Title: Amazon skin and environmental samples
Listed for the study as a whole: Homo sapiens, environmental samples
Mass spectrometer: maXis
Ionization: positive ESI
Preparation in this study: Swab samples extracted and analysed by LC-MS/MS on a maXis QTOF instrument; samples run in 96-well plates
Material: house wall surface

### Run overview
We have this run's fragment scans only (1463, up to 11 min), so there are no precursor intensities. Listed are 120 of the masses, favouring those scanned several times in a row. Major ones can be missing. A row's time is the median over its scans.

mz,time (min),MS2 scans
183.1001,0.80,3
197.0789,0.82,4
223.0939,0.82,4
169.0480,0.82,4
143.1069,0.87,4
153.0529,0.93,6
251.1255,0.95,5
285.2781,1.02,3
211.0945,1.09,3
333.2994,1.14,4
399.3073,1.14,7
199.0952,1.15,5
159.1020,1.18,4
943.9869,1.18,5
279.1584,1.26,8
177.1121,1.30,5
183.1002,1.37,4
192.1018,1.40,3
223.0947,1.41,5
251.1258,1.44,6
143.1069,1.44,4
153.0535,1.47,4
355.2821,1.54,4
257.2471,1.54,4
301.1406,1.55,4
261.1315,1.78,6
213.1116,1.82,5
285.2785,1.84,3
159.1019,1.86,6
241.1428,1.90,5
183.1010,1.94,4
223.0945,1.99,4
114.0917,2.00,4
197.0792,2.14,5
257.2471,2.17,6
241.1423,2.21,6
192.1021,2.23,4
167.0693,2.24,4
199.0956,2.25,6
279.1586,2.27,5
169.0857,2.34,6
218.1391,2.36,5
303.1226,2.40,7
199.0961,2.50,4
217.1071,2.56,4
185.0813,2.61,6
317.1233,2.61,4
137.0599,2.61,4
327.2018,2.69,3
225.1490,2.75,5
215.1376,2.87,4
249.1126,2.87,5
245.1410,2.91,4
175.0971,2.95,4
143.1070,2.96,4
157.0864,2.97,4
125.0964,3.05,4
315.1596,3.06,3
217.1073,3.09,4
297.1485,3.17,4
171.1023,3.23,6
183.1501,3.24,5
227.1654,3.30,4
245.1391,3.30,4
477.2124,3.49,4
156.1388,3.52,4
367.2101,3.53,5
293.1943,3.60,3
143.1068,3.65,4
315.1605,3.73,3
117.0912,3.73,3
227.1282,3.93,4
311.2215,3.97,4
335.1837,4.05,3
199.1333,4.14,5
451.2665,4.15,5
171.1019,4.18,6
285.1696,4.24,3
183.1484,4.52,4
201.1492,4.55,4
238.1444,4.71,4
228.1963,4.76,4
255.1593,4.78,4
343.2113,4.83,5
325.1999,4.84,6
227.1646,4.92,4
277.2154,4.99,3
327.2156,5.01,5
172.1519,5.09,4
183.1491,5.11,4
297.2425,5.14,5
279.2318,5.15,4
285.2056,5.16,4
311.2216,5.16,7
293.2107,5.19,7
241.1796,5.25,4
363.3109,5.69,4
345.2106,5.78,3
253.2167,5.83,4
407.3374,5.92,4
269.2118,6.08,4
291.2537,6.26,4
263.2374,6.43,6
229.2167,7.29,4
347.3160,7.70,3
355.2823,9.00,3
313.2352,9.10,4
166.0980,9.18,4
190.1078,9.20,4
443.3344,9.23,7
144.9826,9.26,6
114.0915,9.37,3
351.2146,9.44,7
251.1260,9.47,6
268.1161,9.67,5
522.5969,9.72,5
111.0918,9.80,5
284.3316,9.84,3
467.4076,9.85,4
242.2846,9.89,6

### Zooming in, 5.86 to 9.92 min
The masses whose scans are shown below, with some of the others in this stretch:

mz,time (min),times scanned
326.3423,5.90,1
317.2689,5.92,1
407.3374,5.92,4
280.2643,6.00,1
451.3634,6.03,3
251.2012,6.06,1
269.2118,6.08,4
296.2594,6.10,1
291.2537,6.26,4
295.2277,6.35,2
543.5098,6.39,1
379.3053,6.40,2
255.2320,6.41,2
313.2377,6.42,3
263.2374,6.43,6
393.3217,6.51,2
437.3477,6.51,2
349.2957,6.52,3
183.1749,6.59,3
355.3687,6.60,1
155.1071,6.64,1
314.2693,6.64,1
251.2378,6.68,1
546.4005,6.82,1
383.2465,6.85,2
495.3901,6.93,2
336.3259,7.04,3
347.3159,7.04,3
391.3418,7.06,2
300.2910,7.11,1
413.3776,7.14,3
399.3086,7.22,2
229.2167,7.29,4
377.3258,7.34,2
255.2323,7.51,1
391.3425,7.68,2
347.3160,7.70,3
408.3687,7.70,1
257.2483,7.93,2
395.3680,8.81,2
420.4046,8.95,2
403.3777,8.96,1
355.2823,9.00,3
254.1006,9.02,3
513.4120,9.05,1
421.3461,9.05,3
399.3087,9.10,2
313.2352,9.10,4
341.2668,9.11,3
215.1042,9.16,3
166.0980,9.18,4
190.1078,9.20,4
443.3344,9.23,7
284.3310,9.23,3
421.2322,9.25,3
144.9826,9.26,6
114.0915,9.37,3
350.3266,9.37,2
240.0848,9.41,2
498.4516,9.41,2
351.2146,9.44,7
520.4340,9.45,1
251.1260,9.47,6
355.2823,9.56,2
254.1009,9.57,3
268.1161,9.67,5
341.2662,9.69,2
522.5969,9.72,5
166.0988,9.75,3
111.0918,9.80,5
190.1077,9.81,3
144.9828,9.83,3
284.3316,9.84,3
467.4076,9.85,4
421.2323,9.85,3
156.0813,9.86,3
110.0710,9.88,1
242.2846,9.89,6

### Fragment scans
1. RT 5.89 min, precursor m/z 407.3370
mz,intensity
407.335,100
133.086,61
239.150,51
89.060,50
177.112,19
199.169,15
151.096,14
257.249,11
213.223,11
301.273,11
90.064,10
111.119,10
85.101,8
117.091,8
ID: [M+H]+ of C22H46O6; a weak lead is Laureth-5, CCCCCCCCCCCCOCCOCCOCCOCCOCCO or something close to it. Likely class: Organooxygen compounds.
Annotated peaks: 407.335 precursor; 301.273 C18H37O3+; 257.249 C16H33O2+; 239.150 C10H23O6+; 213.223 C14H29O+; 199.169 C12H23O2+; 151.096 C6H15O4+; 117.091 C6H13O2+; 85.101 C6H13+

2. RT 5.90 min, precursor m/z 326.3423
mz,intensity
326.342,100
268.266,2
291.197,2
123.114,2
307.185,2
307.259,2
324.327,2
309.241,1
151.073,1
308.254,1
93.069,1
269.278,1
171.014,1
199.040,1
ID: Tentative composition C21H44NO+.

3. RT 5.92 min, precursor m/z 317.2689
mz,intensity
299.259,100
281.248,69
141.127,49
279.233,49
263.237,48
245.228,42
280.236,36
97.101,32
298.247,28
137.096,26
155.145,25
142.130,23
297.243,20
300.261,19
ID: The ion is C18H37O4+. Likely class: Fatty Acyls.
Annotated peaks: 299.259 C18H35O3+ (loss of H2O); 281.248 C18H33O2+ (loss of 2 H2O); 263.237 C18H31O+ (loss of 3 H2O); 141.127 C9H17O+; 137.096 C9H13O+; 97.101 C7H13+

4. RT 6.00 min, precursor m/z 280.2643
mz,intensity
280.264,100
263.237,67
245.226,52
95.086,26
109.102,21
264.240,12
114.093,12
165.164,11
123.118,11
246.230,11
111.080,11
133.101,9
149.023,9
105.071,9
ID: A weak lead: FA 18:2 amide, C18H33NO, [M+H]+.
Annotated peaks: 280.264 precursor; 263.237 C18H31O+ (loss of NH3); 245.226 C18H29+ (loss of H2O + NH3); 165.164 C12H21+; 133.101 C10H13+; 111.080 C7H11O+; 109.102 C8H13+; 105.071 C8H9+; 95.086 C7H11+

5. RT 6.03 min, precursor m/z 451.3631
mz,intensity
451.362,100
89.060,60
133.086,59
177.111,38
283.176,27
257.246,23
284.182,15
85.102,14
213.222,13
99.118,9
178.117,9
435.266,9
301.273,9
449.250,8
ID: Likely formula C24H50O7 ([M+H]+, ion C24H51O7+). Likely class: Organooxygen compounds.
Possible structures for C24H50O7 [M+H]+ (probability): Hexaethylene glycol monododecyl ether, CCCCCCCCCCCCOCCOCCOCCOCCOCCOCCO: 46%; something else: 54%
Annotated peaks: 451.362 precursor; 301.273 C18H37O3+; 283.176 C12H27O7+; 257.246 C16H33O2+; 213.222 C14H29O+; 99.118 C7H15+; 85.102 C6H13+

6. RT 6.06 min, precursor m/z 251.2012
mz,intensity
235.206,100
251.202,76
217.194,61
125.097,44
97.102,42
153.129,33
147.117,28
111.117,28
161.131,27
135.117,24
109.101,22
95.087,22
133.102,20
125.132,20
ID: The ion is C16H27O2+.
Annotated peaks: 251.202 precursor; 147.117 C11H15+; 135.117 C10H15+; 125.132 C9H17+; 125.097 C8H13O+; 111.117 C8H15+; 109.101 C8H13+; 97.102 C7H13+

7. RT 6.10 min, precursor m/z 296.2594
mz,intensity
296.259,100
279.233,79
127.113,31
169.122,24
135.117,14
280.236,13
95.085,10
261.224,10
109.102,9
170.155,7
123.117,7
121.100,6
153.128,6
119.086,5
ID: The ion is C18H34NO2+.
Annotated peaks: 296.259 precursor; 279.233 C18H31O2+ (loss of NH3); 169.122 C10H17O2+; 153.128 C10H17O+; 135.117 C10H15+; 127.113 C8H15O+; 123.117 C9H15+; 121.100 C9H13+; 119.086 C9H11+; 109.102 C8H13+; 95.085 C7H11+

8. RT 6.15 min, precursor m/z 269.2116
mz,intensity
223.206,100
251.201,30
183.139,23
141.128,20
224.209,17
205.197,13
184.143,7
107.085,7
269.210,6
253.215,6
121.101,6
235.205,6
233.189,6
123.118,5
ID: The ion is C16H29O3+.
Annotated peaks: 269.210 precursor; 251.201 C16H27O2+ (loss of H2O); 233.189 C16H25O+ (loss of 2 H2O); 223.206 C15H27O+ (loss of CH2O2); 183.139 C11H19O2+ (loss of C5H10O); 141.128 C9H17O+; 123.118 C9H15+; 121.101 C9H13+; 107.085 C8H11+

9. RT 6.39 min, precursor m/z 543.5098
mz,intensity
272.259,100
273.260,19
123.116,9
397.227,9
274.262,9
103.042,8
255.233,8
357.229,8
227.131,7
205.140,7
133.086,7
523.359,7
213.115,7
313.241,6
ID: Tentative composition C32H67N2O4+.
Annotated peaks: 272.259 C16H34NO2+; 255.233 C16H31O2+; 123.116 C9H15+

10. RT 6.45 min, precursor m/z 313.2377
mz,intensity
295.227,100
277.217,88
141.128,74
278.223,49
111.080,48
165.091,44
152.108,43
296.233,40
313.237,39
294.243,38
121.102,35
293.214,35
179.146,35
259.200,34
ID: The ion is C18H33O4+.
Annotated peaks: 313.237 precursor; 295.227 C18H31O3+ (loss of H2O); 278.223 C18H30O2+•; 277.217 C18H29O2+ (loss of 2 H2O); 165.091 C10H13O2+; 141.128 C9H17O+; 121.102 C9H13+; 111.080 C7H11O+

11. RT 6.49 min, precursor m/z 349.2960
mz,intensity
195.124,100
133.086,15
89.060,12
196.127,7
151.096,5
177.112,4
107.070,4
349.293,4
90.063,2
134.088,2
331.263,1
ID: Likely formula C19H40O5 ([M+H]+, ion C19H41O5+).
Possible structures for C19H40O5 [M+H]+ (probability): 2-[2-[2-(2-undecoxyethoxy)ethoxy]ethoxy]ethanol, CCCCCCCCCCCOCCOCCOCCOCCO: 7%; 2-[2-[2-(2-undecan-2-yloxyethoxy)ethoxy]ethoxy]ethanol, CCCCCCCCCC(C)OCCOCCOCCOCCO: 6%; something else: 87%
Annotated peaks: 349.293 precursor; 195.124 C8H19O5+; 151.096 C6H15O4+; 107.070 C4H11O3+

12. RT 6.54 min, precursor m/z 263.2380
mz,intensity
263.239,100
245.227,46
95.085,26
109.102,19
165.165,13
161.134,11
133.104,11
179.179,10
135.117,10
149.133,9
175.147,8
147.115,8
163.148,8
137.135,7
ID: The ion is C18H31O+. Likely class: Fatty Acyls.
Annotated peaks: 263.239 precursor; 245.227 C18H29+ (loss of H2O); 179.179 C13H23+ (loss of C5H8O); 175.147 C13H19+ (loss of C5H12O); 163.148 C12H19+; 149.133 C11H17+; 135.117 C10H15+; 109.102 C8H13+; 95.085 C7H11+

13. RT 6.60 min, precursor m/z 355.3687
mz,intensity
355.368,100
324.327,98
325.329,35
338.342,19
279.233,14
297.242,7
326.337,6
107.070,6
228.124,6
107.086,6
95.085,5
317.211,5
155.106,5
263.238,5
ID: The ion is C22H47N2O+.
Possible structures for C22H46N2O [M+H]+ (probability): N-[3-(methylamino)propyl]octadecanamide, CCCCCCCCCCCCCCCCCC(=O)NCCCNC: 10%; something else: 90%
Annotated peaks: 355.368 precursor; 338.342 C22H44NO+ (loss of NH3); 324.327 C21H42NO+ (loss of CH5N); 107.086 C8H11+; 95.085 C7H11+

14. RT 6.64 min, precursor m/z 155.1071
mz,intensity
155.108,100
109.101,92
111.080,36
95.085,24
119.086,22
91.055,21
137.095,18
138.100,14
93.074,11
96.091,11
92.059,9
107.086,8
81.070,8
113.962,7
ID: Likely formula C9H14O2 ([M+H]+, ion C9H15O2+).
Possible structures for C9H14O2 [M+H]+ (probability): 5-pent-1-enyloxolan-2-one, CCCC=CC1CCC(=O)O1: 13%; 5-(3-methylbut-1-enyl)oxolan-2-one, CC(C)C=CC1CCC(=O)O1: 4%; something else: 83%
Annotated peaks: 155.108 precursor; 119.086 C9H11+ (loss of 2 H2O); 111.080 C7H11O+ (loss of C2H4O); 109.101 C8H13+ (loss of CH2O2); 107.086 C8H11+ (loss of CH4O2); 95.085 C7H11+ (loss of C2H4O2); 91.055 C7H7+; 81.070 C6H9+ (loss of C3H6O2)

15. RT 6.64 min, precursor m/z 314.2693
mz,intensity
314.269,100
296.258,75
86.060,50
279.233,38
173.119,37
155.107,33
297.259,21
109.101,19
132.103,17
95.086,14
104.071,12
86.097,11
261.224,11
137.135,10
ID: Likely formula C18H35NO3 ([M+H]+, ion C18H36NO3+).
Annotated peaks: 314.269 precursor; 296.258 C18H34NO2+ (loss of H2O); 279.233 C18H31O2+ (loss of H2O + NH3); 155.107 C9H15O2+; 109.101 C8H13+; 104.071 C4H10NO2+; 95.086 C7H11+; 86.097 C5H12N+; 86.060 C4H8NO+

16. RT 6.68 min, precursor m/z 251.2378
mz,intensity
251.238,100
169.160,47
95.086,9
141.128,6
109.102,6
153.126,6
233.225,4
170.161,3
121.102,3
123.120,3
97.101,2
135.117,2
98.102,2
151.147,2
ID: Likely formula C17H30O ([M+H]+, ion C17H31O+).
Possible structures for C17H30O [M+H]+ (probability): CCCCCCCCC(=O)C=CC1CCCCC1 (in silico): 15%; 1,5-dicyclohexylpentan-3-one, O=C(CCC1CCCCC1)CCC1CCCCC1: 3%; something else: 82%
Annotated peaks: 251.238 precursor; 169.160 C11H21O+ (loss of C6H10); 141.128 C9H17O+; 135.117 C10H15+; 121.102 C9H13+; 109.102 C8H13+; 97.101 C7H13+; 95.086 C7H11+

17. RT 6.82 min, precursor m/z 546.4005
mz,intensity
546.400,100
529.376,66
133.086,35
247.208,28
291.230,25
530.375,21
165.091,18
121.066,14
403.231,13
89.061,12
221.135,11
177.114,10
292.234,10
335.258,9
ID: Likely formula C29H52O8 ([M+NH4]+, ion C29H56NO8+). This scan alone may not settle the call.
Possible structures for C29H52O8 [M+NH4]+ (probability): CCCCCCCCCc1ccc(OCCOCCOCCOCCOCCOCCOCCO)cc1: 38%; CCCCCCCCCc1ccccc1OCCOCCOCCOCCOCCOCCOCCO: 7%; CCCCCCC(C)(C)c1ccc(OCCOCCOCCOCCOCCOCCOCCO)cc1: 6%; something else: 49%
Annotated peaks: 546.400 precursor; 529.376 C29H53O8+ (loss of NH3); 403.231 C20H35O8+; 291.230 C19H31O2+; 165.091 C10H13O2+

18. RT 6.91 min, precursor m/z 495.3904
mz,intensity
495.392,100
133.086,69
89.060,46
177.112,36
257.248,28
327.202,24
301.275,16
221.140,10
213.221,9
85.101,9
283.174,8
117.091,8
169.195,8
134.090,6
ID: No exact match. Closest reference: Laureth-5, CCCCCCCCCCCCOCCOCCOCCOCCOCCO ([M+H]+ 407.3367), shifted by +88.0524 (+C4H8O2). (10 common, 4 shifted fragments) So [M+H]+ of C26H54O8. The link is tentative.
Annotated peaks: 495.392 precursor; 327.202 C14H31O8+; 283.174 C12H27O7+; 257.248 C16H33O2+; 177.112 C8H17O4+; 169.195 C12H25+; 133.086 C6H13O3+; 117.091 C6H13O2+; 89.060 C4H9O2+; 85.101 C6H13+

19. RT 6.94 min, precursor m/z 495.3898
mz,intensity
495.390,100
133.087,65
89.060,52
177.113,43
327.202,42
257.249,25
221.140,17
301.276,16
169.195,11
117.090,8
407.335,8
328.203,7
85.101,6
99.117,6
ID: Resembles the [M+H]+ spectrum of Laureth-5 (CCCCCCCCCCCCOCCOCCOCCOCCOCCO, m/z 407.3367); the precursor differs by +C4H8O2. (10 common, 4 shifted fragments) So [M+H]+ of C26H54O8. The formula is firmer than the structure.
Annotated peaks: 495.390 precursor; 407.335 C22H47O6+ (loss of C4H8O2); 327.202 C14H31O8+; 257.249 C16H33O2+; 221.140 C10H21O5+; 177.113 C8H17O4+; 169.195 C12H25+; 133.087 C6H13O3+; 117.090 C6H13O2+; 99.117 C7H15+; 89.060 C4H9O2+; 85.101 C6H13+

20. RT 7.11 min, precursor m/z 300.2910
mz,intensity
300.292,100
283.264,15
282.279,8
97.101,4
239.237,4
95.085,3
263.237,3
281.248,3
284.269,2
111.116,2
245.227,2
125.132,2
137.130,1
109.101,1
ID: Likely formula C18H37NO2 ([M+H]+, ion C18H38NO2+).
Annotated peaks: 300.292 precursor; 283.264 C18H35O2+ (loss of NH3); 282.279 C18H36NO+ (loss of H2O); 239.237 C16H31O+ (loss of C2H7NO); 125.132 C9H17+; 111.116 C8H15+; 109.101 C8H13+; 97.101 C7H13+; 95.085 C7H11+

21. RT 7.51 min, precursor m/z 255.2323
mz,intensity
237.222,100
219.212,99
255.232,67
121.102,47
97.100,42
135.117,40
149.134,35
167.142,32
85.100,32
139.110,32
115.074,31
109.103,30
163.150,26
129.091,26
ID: The ion is C16H31O2+.
Annotated peaks: 255.232 precursor; 237.222 C16H29O+ (loss of H2O); 219.212 C16H27+ (loss of 2 H2O); 167.142 C11H19O+ (loss of C5H12O); 135.117 C10H15+; 129.091 C7H13O2+; 121.102 C9H13+; 97.100 C7H13+

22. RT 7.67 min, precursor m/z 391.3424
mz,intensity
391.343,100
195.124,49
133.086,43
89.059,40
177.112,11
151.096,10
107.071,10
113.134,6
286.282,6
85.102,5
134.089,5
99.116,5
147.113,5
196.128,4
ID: The ion is C22H47O5+. Likely class: Organooxygen compounds.
Annotated peaks: 391.343 precursor; 195.124 C8H19O5+; 151.096 C6H15O4+; 107.071 C4H11O3+; 99.116 C7H15+; 85.102 C6H13+

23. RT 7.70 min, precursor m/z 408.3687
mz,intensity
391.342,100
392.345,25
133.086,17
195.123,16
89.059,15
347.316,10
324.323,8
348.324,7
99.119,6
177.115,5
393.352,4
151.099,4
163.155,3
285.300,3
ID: [M+NH4]+ of C22H46O5; a weak lead is 2-[2-[2-(2-tetradecoxyethoxy)ethoxy]ethoxy]ethanol, CCCCCCCCCCCCCCOCCOCCOCCOCCO or something close to it. Likely class: Organooxygen compounds.
Annotated peaks: 391.342 C22H47O5+ (loss of NH3); 347.316 C20H43O4+ (loss of C2H7NO); 195.123 C8H19O5+

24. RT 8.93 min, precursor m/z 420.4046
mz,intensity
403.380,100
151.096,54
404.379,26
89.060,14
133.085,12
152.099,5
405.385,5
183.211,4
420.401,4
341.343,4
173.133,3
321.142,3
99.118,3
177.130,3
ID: Likely formula C24H50O4 ([M+NH4]+, ion C24H54NO4+).
Possible structures for C24H50O4 [M+NH4]+ (probability): 2-[2-(2-octadecoxyethoxy)ethoxy]ethanol, CCCCCCCCCCCCCCCCCCOCCOCCOCCO: 50%; CC(C)CCCCCCCCCCCCCCCOCCOCCOCCO (in silico): 3%; something else: 47%
Annotated peaks: 420.401 precursor; 403.380 C24H51O4+ (loss of NH3); 183.211 C13H27+; 151.096 C6H15O4+

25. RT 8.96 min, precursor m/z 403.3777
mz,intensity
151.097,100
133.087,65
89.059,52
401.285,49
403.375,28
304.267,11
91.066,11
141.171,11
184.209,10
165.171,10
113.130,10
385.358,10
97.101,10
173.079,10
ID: Appears at about the same time as scan 24, and together they fit one molecule, C24H50O4, as [M+NH4]+ there and [M+H]+ here. That would make the ion C24H51O4+.
Possible structures for C24H50O4 [M+H]+ (probability): 2-[2-(2-octadecoxyethoxy)ethoxy]ethanol, CCCCCCCCCCCCCCCCCCOCCOCCOCCO: 38%; 1-[2-[2-(2-nonoxyethoxy)ethoxy]ethoxy]nonane, CCCCCCCCCOCCOCCOCCOCCCCCCCCC: 4%; 1-[2-[2-(2-hexoxyethoxy)ethoxy]ethoxy]dodecane, CCCCCCCCCCCCOCCOCCOCCOCCCCCC: 4%; 1-[2-[2-(2-octoxyethoxy)ethoxy]ethoxy]decane, CCCCCCCCCCOCCOCCOCCOCCCCCCCC: 4%; something else: 50%
Annotated peaks: 403.375 precursor; 151.097 C6H15O4+; 97.101 C7H13+

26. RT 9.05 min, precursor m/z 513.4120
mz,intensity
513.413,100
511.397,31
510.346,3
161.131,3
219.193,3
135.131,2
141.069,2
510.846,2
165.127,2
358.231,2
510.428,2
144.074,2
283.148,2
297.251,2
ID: Tentative composition C28H58NaO6+. Another ion of the same compound would help confirm this.

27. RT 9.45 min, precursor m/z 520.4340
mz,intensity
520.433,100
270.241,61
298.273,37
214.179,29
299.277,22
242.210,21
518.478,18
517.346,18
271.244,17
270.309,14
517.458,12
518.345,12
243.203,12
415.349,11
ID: Tentative composition C30H59NNaO4+. Another ion of the same compound would help confirm this.

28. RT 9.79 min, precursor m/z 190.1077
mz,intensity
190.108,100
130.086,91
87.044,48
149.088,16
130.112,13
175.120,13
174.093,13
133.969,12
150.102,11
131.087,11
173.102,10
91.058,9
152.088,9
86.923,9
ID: The ion is C8H16NO4+.
Annotated peaks: 190.108 precursor; 130.086 C6H12NO2+ (loss of C2H4O2); 87.044 C4H7O2+

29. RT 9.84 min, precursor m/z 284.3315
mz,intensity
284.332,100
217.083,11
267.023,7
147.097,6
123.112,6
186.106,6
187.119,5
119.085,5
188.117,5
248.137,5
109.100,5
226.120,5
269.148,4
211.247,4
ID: Tentative composition C19H42N+.

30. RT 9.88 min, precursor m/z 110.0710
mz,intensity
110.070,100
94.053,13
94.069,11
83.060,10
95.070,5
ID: Likely formula C5H7N3 ([M+H]+, ion C5H8N3+).
Possible structures for C5H7N3 [M+H]+ (probability): 1,3-diazepin-1-amine, NN1C=CC=CN=C1: 18%; 6-methylidenepyrimidin-1-amine, C=C1C=CN=CN1N: 3%; something else: 79%
Annotated peaks: 110.070 precursor; 94.053 C5H6N2+•; 83.060 C4H7N2+ (loss of HCN)

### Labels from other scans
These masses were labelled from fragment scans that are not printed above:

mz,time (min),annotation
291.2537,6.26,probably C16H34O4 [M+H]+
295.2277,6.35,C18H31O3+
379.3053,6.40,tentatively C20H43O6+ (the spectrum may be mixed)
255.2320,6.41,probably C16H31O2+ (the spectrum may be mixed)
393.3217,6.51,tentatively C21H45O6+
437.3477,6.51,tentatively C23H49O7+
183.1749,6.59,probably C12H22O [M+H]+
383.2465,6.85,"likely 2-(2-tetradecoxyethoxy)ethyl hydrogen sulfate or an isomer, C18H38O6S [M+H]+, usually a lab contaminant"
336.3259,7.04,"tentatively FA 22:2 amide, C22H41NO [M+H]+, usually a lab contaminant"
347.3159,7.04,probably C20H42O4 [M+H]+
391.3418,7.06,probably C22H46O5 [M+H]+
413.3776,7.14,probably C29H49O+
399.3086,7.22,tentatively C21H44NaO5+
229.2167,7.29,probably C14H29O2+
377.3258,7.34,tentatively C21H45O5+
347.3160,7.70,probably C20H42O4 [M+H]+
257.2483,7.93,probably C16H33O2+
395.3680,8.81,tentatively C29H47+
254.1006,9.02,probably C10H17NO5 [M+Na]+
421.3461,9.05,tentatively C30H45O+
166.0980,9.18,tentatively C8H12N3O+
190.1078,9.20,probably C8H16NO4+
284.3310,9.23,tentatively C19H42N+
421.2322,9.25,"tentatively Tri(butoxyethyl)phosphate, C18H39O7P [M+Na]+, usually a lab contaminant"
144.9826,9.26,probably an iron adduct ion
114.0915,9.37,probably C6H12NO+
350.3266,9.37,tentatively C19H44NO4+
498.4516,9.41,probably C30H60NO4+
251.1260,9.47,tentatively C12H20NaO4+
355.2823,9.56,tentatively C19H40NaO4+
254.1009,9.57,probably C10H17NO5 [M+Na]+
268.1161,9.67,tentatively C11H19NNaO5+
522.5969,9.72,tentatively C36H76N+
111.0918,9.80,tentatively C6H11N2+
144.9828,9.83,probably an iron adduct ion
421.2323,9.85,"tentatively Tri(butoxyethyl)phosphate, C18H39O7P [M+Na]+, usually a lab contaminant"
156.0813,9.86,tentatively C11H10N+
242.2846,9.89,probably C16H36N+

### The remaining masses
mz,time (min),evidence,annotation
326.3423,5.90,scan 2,tentatively C21H44NO+
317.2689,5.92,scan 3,C18H37O4+
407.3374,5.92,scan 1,"tentatively Laureth-5 or an isomer, C22H46O6 [M+H]+, usually a lab contaminant"
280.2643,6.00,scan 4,"tentatively FA 18:2 amide, C18H33NO [M+H]+"
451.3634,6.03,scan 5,probably C24H50O7 [M+H]+
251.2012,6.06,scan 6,C16H27O2+
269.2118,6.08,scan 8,C16H29O3+
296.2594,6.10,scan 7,C18H34NO2+
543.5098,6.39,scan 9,tentatively C32H67N2O4+
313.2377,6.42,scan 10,C18H33O4+
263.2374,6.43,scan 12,C18H31O+
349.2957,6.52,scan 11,probably C19H40O5 [M+H]+
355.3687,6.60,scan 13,C22H47N2O+
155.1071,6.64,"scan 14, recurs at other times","probably C9H14O2 [M+H]+ (perhaps background, or a peak's tail)"
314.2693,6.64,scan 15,probably C18H35NO3 [M+H]+
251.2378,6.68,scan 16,probably C17H30O [M+H]+
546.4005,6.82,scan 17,probably C29H52O8 [M+NH4]+
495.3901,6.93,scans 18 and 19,probably C26H54O8 [M+H]+
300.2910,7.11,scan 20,probably C18H37NO2 [M+H]+
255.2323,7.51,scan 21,C16H31O2+
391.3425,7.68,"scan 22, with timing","probably [M+H]+ of the molecule that gives 408.3687 (C22H46O5), usually a lab contaminant"
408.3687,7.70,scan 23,"tentatively 2-[2-[2-(2-tetradecoxyethoxy)ethoxy]ethoxy]ethanol or an isomer, C22H46O5 [M+NH4]+, usually a lab contaminant"
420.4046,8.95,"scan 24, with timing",probably [M+NH4]+ of the molecule that gives 403.3777 (C24H50O4)
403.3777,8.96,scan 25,probably C24H50O4 [M+H]+
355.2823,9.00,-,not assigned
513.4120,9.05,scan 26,tentatively C28H58NaO6+
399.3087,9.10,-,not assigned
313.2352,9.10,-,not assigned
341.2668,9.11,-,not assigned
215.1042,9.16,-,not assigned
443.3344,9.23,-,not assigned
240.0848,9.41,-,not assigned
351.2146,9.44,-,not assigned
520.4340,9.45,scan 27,tentatively C30H59NNaO4+
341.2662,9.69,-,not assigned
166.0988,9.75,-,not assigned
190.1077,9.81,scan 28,C8H16NO4+
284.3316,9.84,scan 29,tentatively C19H42N+
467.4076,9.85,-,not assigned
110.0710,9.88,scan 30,probably C5H7N3 [M+H]+

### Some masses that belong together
- At 7.70 min, 2 masses probably come from one molecule, tentatively 2-[2-[2-(2-tetradecoxyethoxy)ethoxy]ethoxy]ethanol or an isomer (C22H46O5), usually a lab contaminant: 408.3687 [M+NH4]+ and 391.3425 [M+H]+.
- At 8.96 min, 2 masses probably come from one molecule, C24H50O4: 403.3777 [M+H]+ and 420.4046 [M+NH4]+.